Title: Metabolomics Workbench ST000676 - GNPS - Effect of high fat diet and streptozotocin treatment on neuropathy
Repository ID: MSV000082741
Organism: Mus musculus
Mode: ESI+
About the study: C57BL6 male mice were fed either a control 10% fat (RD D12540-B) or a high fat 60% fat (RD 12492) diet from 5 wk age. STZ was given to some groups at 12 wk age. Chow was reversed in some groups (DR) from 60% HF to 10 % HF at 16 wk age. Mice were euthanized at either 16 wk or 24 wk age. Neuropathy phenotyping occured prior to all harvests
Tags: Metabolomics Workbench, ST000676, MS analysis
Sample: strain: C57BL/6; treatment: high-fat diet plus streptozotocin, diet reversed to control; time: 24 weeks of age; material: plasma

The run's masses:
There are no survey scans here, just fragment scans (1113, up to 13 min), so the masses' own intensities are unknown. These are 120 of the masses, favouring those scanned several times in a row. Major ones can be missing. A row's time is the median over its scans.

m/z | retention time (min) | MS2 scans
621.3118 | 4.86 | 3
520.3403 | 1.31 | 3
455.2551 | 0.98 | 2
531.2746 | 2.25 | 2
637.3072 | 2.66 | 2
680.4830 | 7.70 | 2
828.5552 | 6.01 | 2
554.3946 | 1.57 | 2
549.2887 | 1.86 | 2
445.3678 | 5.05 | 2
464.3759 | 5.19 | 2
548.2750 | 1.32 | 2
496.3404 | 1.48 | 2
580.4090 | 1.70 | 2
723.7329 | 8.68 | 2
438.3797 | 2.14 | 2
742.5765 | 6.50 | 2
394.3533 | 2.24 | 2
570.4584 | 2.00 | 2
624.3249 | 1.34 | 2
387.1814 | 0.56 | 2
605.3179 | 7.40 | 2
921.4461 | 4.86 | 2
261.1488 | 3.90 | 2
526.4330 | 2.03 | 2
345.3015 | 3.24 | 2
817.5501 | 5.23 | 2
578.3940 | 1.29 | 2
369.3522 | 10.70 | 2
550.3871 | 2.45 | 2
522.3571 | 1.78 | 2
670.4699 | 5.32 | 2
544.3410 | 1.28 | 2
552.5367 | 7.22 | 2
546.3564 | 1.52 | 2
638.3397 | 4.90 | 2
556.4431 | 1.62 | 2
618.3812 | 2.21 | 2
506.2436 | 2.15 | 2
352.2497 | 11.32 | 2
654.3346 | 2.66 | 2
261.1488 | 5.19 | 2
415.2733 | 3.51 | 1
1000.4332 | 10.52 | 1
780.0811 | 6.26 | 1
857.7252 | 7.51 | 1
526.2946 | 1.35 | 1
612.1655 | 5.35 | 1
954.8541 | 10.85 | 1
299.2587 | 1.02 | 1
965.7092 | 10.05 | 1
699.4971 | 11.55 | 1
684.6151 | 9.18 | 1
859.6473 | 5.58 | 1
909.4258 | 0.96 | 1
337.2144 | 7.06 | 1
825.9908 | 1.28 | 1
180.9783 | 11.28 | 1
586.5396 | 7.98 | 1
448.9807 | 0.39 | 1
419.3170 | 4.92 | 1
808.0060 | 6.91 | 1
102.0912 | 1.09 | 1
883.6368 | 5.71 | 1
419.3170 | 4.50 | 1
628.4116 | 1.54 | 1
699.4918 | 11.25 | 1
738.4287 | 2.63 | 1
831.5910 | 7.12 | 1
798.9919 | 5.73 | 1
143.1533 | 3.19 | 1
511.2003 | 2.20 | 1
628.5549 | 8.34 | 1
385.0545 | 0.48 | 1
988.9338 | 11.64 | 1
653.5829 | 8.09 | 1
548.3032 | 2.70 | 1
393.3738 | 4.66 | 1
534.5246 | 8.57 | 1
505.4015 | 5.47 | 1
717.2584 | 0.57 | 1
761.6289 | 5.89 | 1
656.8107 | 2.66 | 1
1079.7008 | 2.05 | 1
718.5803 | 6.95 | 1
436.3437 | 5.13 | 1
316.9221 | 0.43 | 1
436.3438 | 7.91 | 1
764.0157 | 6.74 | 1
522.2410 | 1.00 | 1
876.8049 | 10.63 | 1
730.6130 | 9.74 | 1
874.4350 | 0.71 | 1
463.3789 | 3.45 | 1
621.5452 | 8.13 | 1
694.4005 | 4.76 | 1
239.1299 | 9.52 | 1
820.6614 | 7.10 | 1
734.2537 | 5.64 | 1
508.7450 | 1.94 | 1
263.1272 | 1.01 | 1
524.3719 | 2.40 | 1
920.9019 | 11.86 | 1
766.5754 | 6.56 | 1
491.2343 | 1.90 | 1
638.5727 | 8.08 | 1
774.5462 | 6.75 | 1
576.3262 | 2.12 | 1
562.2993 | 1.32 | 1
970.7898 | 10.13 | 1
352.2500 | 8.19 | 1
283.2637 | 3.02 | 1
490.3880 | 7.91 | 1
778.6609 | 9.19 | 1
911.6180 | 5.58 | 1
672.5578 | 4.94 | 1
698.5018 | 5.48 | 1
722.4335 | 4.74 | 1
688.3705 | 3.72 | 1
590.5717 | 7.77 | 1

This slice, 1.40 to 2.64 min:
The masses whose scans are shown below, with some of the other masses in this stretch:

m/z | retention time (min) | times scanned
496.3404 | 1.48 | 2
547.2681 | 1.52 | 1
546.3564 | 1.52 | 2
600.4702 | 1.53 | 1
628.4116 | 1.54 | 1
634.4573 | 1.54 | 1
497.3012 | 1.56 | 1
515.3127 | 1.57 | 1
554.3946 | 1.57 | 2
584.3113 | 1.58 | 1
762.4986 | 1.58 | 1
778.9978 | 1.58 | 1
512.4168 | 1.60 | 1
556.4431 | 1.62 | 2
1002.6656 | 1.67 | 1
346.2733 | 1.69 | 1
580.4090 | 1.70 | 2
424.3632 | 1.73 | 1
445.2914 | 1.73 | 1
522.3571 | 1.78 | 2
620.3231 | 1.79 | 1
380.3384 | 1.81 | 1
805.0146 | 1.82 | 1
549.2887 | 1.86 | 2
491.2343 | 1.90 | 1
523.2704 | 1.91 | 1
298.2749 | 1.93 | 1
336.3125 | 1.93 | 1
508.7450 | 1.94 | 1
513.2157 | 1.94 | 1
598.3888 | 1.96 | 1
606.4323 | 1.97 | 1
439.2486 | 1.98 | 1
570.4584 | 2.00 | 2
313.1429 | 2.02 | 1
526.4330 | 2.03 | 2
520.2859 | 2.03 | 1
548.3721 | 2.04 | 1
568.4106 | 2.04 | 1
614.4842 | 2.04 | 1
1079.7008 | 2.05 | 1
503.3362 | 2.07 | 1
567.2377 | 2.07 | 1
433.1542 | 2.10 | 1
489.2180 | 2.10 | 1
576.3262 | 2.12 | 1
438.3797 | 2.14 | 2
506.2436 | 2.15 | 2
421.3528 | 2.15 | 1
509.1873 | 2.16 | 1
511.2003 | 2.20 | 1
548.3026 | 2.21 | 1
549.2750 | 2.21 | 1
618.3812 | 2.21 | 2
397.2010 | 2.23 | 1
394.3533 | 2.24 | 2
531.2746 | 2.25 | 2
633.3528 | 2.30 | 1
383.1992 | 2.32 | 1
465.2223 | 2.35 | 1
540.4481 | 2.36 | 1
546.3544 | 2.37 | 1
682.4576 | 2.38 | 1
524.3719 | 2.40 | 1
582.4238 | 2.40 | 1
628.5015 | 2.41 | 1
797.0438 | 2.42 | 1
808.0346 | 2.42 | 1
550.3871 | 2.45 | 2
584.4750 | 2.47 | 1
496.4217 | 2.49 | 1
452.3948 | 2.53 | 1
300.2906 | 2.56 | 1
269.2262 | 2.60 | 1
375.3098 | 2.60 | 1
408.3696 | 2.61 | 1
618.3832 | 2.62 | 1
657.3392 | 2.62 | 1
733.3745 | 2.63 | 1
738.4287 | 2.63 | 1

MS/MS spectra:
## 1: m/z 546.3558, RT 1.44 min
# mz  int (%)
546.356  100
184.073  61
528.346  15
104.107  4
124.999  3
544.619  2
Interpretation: Assigned ions: 528.346 C28H51NO6P+, 184.073 C5H15NO4P+, 104.107 C5H14NO+. Fragments are those of a lysophosphatidylcholine. Mass fits LPC 20:3, C28H52NO7P, as [M+H]+. Double-bond position and branching are not determined.

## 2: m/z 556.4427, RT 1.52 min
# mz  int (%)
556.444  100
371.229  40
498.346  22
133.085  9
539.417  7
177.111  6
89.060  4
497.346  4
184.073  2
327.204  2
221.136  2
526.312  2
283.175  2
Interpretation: Losses from the precursor: NH3 to 539.417. Fragments: 539.417 C28H59O9+, 371.229 C16H35O9+, 133.085 C6H13O3+. [M+NH4]+ of C28H58O9; a weak lead is Octaethylene glycol monododecyl ether, CCCCCCCCCCCCOCCOCCOCCOCCOCCOCCOCCOCCO or something close to it. Likely class: Organooxygen compounds.

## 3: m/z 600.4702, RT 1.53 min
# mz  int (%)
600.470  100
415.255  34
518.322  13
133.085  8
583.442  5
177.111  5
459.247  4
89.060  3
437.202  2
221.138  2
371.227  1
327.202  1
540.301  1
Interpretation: Losses from the precursor: NH3 to 583.442. Peaks explained: 415.255 C18H39O10+, 133.085 C6H13O3+. [M+NH4]+ of C30H62O10; a weak lead is Polidocanol, CCCCCCCCCCCCOCCOCCOCCOCCOCCOCCOCCOCCOCCO or something close to it.

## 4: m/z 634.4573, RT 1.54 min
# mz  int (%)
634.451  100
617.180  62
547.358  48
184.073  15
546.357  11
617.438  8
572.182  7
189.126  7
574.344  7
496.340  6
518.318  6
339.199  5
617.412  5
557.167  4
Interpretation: Best ion formula, uncertain: C33H64NO10+.

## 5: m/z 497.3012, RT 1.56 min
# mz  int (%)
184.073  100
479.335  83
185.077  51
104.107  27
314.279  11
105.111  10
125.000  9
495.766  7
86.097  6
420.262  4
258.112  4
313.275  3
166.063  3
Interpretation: Peaks explained: 184.073 C5H15NO4P+, 125.000 C2H6O4P+, 104.107 C5H14NO+, 86.097 C5H12N+. Best ion formula, uncertain: C22H46N2O8P+. Likely class: Glycerophospholipids.

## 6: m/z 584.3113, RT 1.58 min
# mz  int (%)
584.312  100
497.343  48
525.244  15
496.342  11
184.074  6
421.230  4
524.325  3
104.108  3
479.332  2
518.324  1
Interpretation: Elutes with scan 1, and together they fit one molecule, C28H52NO7P, as [M+H]+ there and [M+K]+ here. That would make the ion C28H52KNO7P+.

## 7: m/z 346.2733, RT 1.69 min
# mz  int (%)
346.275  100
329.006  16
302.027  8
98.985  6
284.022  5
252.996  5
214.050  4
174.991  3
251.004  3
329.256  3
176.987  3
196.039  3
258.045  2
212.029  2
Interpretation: Best ion formula, uncertain: C22H36NO2+. A better scan would help confirm this.

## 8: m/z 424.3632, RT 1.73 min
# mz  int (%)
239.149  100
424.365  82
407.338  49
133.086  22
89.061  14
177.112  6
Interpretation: Fragments: 407.338 C22H47O6+, 239.149 C10H23O6+. [M+NH4]+ of C22H46O6; probably Laureth-5, CCCCCCCCCCCCOCCOCCOCCOCCOCCO or a near isomer. Likely class: Organooxygen compounds.

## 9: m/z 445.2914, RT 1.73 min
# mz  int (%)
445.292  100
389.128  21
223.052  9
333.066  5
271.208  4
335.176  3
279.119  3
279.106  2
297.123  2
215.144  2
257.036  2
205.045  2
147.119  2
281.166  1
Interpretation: Elutes with scan 8, and the two masses fit one molecule, C22H46O6, as [M+NH4]+ there and [M+K]+ here. So this ion is probably C22H46KO6+.

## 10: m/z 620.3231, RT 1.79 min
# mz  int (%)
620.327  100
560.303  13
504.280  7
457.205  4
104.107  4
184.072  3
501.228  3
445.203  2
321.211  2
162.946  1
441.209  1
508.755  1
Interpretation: Small ions: 104.107 C5H14NO+. Ranked ion formulas (unconfirmed): C29H51NO11P+, score 0.13.

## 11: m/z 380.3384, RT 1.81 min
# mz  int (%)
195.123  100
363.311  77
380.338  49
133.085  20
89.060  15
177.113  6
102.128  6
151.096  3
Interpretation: Losses from the precursor: NH3 to 363.311. Fragment formulas: 363.311 C20H43O5+, 195.123 C8H19O5+. [M+NH4]+ of C20H42O5; probably 3,6,9,12-Tetraoxatetracosan-1-ol, CCCCCCCCCCCCOCCOCCOCCOCCO or a near isomer.

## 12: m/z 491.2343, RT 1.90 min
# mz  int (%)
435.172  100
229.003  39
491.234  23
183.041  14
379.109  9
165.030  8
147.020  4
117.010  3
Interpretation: Losses from the precursor: C4H8 to 435.172. Peaks explained: 435.172 C19H33O7P2+, 379.109 C15H25O7P2+, 165.030 C5H10O4P+. Best ion formula, uncertain: C23H41O7P2+. Likely class: Benzene and substituted derivatives.

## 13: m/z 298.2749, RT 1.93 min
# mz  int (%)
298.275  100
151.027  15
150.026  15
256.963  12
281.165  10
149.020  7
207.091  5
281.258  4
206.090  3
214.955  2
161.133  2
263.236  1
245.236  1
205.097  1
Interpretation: Assigned ions: 263.236 C18H31O+, 161.133 C12H17+. Best ion formula, uncertain: C18H36NO2+.

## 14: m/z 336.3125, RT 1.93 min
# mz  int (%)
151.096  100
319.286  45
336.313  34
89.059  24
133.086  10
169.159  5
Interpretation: Losses from the precursor: NH3 to 319.286. Assigned product ions: 319.286 C18H39O4+, 169.159 C11H21O+, 151.096 C6H15O4+. [M+NH4]+ of C18H38O4; probably Triethylene Glycol Monododecyl Ether, CCCCCCCCCCCCOCCOCCOCCO or a near isomer. Likely class: Organooxygen compounds.

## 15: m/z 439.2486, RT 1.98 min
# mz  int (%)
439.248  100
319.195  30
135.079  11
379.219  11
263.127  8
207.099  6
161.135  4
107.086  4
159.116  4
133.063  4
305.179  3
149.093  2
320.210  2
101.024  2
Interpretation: Small ions: 107.086 C8H11+, 101.024 C4H5O3+.

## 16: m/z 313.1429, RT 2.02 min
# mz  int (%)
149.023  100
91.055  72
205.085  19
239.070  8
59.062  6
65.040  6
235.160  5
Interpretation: [M+H]+ of C19H20O4; probably Benzyl butyl phthalate, CCCCOC(=O)c1ccccc1C(=O)OCc1ccccc1 or a near isomer. Likely class: Benzene and substituted derivatives.

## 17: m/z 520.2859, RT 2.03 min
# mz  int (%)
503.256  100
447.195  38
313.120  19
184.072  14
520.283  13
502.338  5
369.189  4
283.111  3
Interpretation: Losses from the precursor: NH3 to 503.256. Ranked ion formulas (unconfirmed): C27H42N3O5S+, score 0.48.

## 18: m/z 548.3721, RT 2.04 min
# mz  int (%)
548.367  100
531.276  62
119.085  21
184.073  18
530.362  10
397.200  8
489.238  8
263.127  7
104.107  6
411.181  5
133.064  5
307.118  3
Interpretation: Losses from the precursor: H2O to 530.362. Assigned product ions: 530.362 C28H53NO6P+, 184.073 C5H15NO4P+, 119.085 C9H11+. The ion is C28H55NO7P+.

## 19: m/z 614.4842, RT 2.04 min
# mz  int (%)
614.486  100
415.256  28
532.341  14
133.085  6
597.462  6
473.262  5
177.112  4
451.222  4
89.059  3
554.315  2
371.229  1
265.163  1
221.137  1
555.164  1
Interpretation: Assigned ions: 415.256 C18H39O10+, 133.085 C6H13O3+. Ion C31H68NO10+, likely [M+NH4]+ of C31H64O10; structure open.
Ranked candidates for C31H64O10 [M+NH4]+: CCCCCCCCCCCCCOCCOCCOCCOCCOCCOCCOCCOCCOCCO: 17% | CC(C)CCCCCCCCCCOCCOCCOCCOCCOCCOCCOCCOCCOCCO: 7% | CCCCCCCCCCCC(C)OCCOCCOCCOCCOCCOCCOCCOCCOCCO (in silico): 6% | other: 70%

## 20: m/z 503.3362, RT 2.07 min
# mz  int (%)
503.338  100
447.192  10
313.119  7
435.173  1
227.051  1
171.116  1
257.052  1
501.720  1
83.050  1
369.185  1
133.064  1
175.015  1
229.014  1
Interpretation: The ion is C25H52KO7+. This ion alone may not settle the call.

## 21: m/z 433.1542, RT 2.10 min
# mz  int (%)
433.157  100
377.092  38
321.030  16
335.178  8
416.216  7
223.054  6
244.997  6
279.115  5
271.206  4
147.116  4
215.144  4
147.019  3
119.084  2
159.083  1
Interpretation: Losses from the precursor: C4H8 to 377.092. Small ions: 147.116 C11H15+.

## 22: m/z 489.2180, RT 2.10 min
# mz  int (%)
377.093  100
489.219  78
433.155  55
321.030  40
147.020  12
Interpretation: Losses from the precursor: C4H8 to 433.155. Best ion formula, uncertain: C23H39O7P2+. This ion alone may not settle the call.

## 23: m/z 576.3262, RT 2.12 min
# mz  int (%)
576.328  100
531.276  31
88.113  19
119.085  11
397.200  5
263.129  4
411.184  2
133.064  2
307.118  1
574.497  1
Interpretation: Small ions: 119.085 C9H11+, 88.113 C5H14N+.

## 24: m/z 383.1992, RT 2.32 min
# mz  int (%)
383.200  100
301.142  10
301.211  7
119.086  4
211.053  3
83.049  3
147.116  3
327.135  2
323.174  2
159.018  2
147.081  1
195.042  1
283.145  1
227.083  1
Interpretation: Losses from the precursor: C4H8 to 327.135. Small ions: 119.086 C9H11+.

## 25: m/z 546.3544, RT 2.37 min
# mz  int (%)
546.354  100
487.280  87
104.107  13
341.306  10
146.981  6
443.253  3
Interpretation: The precursor loses C3H9N (trimethylamine) to 487.280. Diagnostic: 104.107 choline. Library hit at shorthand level: LPC 18:0 | C26H54NO7P | [M+Na]+. The spectrum gives chain length, not branching or attachment site. (lysophosphatidylcholine)

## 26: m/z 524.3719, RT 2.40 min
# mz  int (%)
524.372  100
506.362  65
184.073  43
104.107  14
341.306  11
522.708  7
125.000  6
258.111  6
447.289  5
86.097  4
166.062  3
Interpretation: Comes out with scan 25, and together they fit one molecule, C26H54NO7P, as [M+Na]+ there and [M+H]+ here. LPC 18:0, C26H54NO7P, [M+H]+; lysophosphatidylcholine by its class-specific fragments. Branching and the place of the chain on the backbone are not determined.

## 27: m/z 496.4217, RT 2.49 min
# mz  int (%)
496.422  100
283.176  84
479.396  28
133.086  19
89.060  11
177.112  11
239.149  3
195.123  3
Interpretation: Peaks explained: 479.396 C26H55O7+, 283.176 C12H27O7+. Ion C26H58NO7+, likely [M+NH4]+ of C26H54O7; structure open. Likely class: Organooxygen compounds.

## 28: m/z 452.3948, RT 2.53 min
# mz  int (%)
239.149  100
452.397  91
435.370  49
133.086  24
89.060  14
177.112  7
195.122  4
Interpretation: Assigned ions: 435.370 C24H51O6+, 239.149 C10H23O6+. Ion C24H54NO6+, likely [M+NH4]+ of C24H50O6; structure open. Likely class: Organooxygen compounds.
Ranked candidates for C24H50O6 [M+NH4]+: CCCCCCCCCCCCCCOCCOCCOCCOCCOCCO: 43% | CCCCCCCCCCCCC(C)OCCOCCOCCOCCOCCO (in silico): 5% | other: 52%

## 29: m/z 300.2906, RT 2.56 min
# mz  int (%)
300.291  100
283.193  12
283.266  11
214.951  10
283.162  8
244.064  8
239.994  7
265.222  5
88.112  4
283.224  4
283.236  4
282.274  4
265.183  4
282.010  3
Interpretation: The ion is C18H38NO2+.

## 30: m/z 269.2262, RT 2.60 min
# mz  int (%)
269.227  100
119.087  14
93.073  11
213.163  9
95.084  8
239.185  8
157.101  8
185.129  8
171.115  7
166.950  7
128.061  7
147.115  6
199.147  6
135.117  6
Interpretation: Losses from the precursor: C4H8 to 213.163. Assigned ions: 213.163 C16H21+, 199.147 C15H19+, 157.101 C12H13+. The ion is C20H29+.

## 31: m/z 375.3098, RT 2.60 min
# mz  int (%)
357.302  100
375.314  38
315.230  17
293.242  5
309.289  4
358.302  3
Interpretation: Ranked ion formulas (unconfirmed): C21H43O5+, score 0.86. If right, neutral C21H42O5, [M+H]+.

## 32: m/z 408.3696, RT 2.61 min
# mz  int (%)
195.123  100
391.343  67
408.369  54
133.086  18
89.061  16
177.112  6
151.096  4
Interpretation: Losses from the precursor: NH3 to 391.343. Fragment formulas: 391.343 C22H47O5+, 195.123 C8H19O5+. [M+NH4]+ of C22H46O5; a weak lead is 2-[2-[2-(2-tetradecoxyethoxy)ethoxy]ethoxy]ethanol, CCCCCCCCCCCCCCOCCOCCOCCOCCO or something close to it. Likely class: Organooxygen compounds.

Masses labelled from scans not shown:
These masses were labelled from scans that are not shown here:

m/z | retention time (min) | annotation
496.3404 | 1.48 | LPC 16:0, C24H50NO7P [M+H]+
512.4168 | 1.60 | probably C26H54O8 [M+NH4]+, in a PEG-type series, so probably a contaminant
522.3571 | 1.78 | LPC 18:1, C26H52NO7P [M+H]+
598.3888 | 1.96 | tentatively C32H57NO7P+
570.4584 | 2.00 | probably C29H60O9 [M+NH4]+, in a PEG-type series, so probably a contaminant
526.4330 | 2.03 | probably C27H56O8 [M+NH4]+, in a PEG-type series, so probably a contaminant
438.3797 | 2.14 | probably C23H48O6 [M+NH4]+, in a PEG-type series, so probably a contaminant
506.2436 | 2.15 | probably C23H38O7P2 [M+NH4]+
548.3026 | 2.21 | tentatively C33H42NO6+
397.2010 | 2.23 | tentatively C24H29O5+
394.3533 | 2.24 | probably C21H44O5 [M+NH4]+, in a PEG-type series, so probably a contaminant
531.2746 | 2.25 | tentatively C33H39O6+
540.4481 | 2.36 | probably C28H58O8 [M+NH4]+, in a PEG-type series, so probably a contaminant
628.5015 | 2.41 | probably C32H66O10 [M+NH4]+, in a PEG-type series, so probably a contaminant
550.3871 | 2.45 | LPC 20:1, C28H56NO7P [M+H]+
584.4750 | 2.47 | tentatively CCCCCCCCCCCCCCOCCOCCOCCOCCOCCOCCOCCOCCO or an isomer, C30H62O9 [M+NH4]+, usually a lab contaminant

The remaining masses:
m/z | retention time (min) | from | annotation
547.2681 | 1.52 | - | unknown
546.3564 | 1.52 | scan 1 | LPC 20:3, C28H52NO7P [M+H]+
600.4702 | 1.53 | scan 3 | tentatively Polidocanol or an isomer, C30H62O10 [M+NH4]+, usually a lab contaminant
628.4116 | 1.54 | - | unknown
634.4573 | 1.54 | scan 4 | tentatively C33H64NO10+
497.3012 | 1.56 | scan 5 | tentatively C22H46N2O8P+
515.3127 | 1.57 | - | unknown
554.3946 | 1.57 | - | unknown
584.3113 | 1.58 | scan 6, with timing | probably [M+K]+ of the molecule that gives 546.3564 (LPC 20:3)
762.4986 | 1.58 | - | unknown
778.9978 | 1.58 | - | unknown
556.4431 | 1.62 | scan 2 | tentatively Octaethylene glycol monododecyl ether or an isomer, C28H58O9 [M+NH4]+, usually a lab contaminant
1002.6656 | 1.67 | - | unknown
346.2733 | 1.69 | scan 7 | tentatively C22H36NO2+
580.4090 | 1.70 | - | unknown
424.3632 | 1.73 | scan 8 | likely Laureth-5 or an isomer, C22H46O6 [M+NH4]+, usually a lab contaminant
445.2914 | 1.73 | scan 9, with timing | probably [M+K]+ of the molecule that gives 424.3632 (likely Laureth-5 or an isomer), usually a lab contaminant
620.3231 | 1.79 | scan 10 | unknown
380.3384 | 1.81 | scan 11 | likely 3,6,9,12-Tetraoxatetracosan-1-ol or an isomer, C20H42O5 [M+NH4]+, usually a lab contaminant
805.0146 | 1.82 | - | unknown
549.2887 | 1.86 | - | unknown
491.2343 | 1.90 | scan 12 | tentatively C23H41O7P2+
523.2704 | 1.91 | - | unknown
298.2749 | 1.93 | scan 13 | tentatively C18H36NO2+
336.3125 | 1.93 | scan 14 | likely Triethylene Glycol Monododecyl Ether or an isomer, C18H38O4 [M+NH4]+, usually a lab contaminant
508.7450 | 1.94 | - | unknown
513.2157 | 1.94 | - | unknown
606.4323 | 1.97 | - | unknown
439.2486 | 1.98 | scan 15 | unknown
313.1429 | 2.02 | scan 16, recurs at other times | likely Benzyl butyl phthalate or an isomer, C19H20O4 [M+H]+, usually a lab contaminant (perhaps background, or a peak's tail)
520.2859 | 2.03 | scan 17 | unknown
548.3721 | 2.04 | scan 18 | probably C28H55NO7P+
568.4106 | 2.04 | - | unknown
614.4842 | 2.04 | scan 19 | probably C31H64O10 [M+NH4]+, in a PEG-type series, so probably a contaminant
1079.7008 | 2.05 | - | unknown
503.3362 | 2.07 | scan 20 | probably C25H52KO7+
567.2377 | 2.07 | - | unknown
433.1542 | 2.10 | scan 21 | unknown
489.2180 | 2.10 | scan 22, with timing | probably [M+H]+ of the molecule that gives 506.2436 (C23H38O7P2)
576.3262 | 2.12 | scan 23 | unknown
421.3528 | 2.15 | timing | probably [M+H]+ of the molecule that gives 438.3797 (C23H48O6), in a PEG-type series, so probably a contaminant
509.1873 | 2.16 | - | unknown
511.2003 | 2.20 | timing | probably [M+Na]+ of the molecule that gives 506.2436 (C23H38O7P2)
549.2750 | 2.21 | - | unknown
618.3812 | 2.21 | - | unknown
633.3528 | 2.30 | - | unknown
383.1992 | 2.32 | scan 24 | unknown
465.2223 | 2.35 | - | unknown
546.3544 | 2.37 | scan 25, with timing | probably [M+Na]+ of the molecule that gives 524.3719 (LPC 18:0)
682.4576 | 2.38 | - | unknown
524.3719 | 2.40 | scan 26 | LPC 18:0, C26H54NO7P [M+H]+
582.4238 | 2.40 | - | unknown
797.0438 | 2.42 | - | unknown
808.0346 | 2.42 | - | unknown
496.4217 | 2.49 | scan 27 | probably C26H54O7 [M+NH4]+, in a PEG-type series, so probably a contaminant
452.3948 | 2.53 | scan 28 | probably C24H50O6 [M+NH4]+, in a PEG-type series, so probably a contaminant
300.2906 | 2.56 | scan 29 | probably C18H38NO2+
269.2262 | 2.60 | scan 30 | probably C20H29+
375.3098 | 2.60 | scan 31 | unknown
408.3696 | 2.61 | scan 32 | tentatively 2-[2-[2-(2-tetradecoxyethoxy)ethoxy]ethoxy]ethanol or an isomer, C22H46O5 [M+NH4]+, usually a lab contaminant
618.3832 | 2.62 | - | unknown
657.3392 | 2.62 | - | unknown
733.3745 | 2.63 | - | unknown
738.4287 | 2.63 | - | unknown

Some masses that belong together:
- At 1.52 min, 2 masses probably come from one molecule, LPC 20:3 (C28H52NO7P): 546.3564 [M+H]+ and 584.3113 [M+K]+.
- At 1.73 min, 2 masses probably come from one molecule, likely Laureth-5 or an isomer (C22H46O6), usually a lab contaminant: 424.3632 [M+NH4]+ and 445.2914 [M+K]+.
- At 2.14 min, 2 masses probably come from one molecule, C23H48O6, in a PEG-type series, so probably a contaminant: 438.3797 [M+NH4]+ and 421.3528 [M+H]+.
- At 2.15 min, 3 masses probably come from one molecule, C23H38O7P2: 506.2436 [M+NH4]+, 489.2180 [M+H]+ and 511.2003 [M+Na]+.
- At 2.40 min, 2 masses probably come from one molecule, LPC 18:0 (C26H54NO7P): 524.3719 [M+H]+ and 546.3544 [M+Na]+.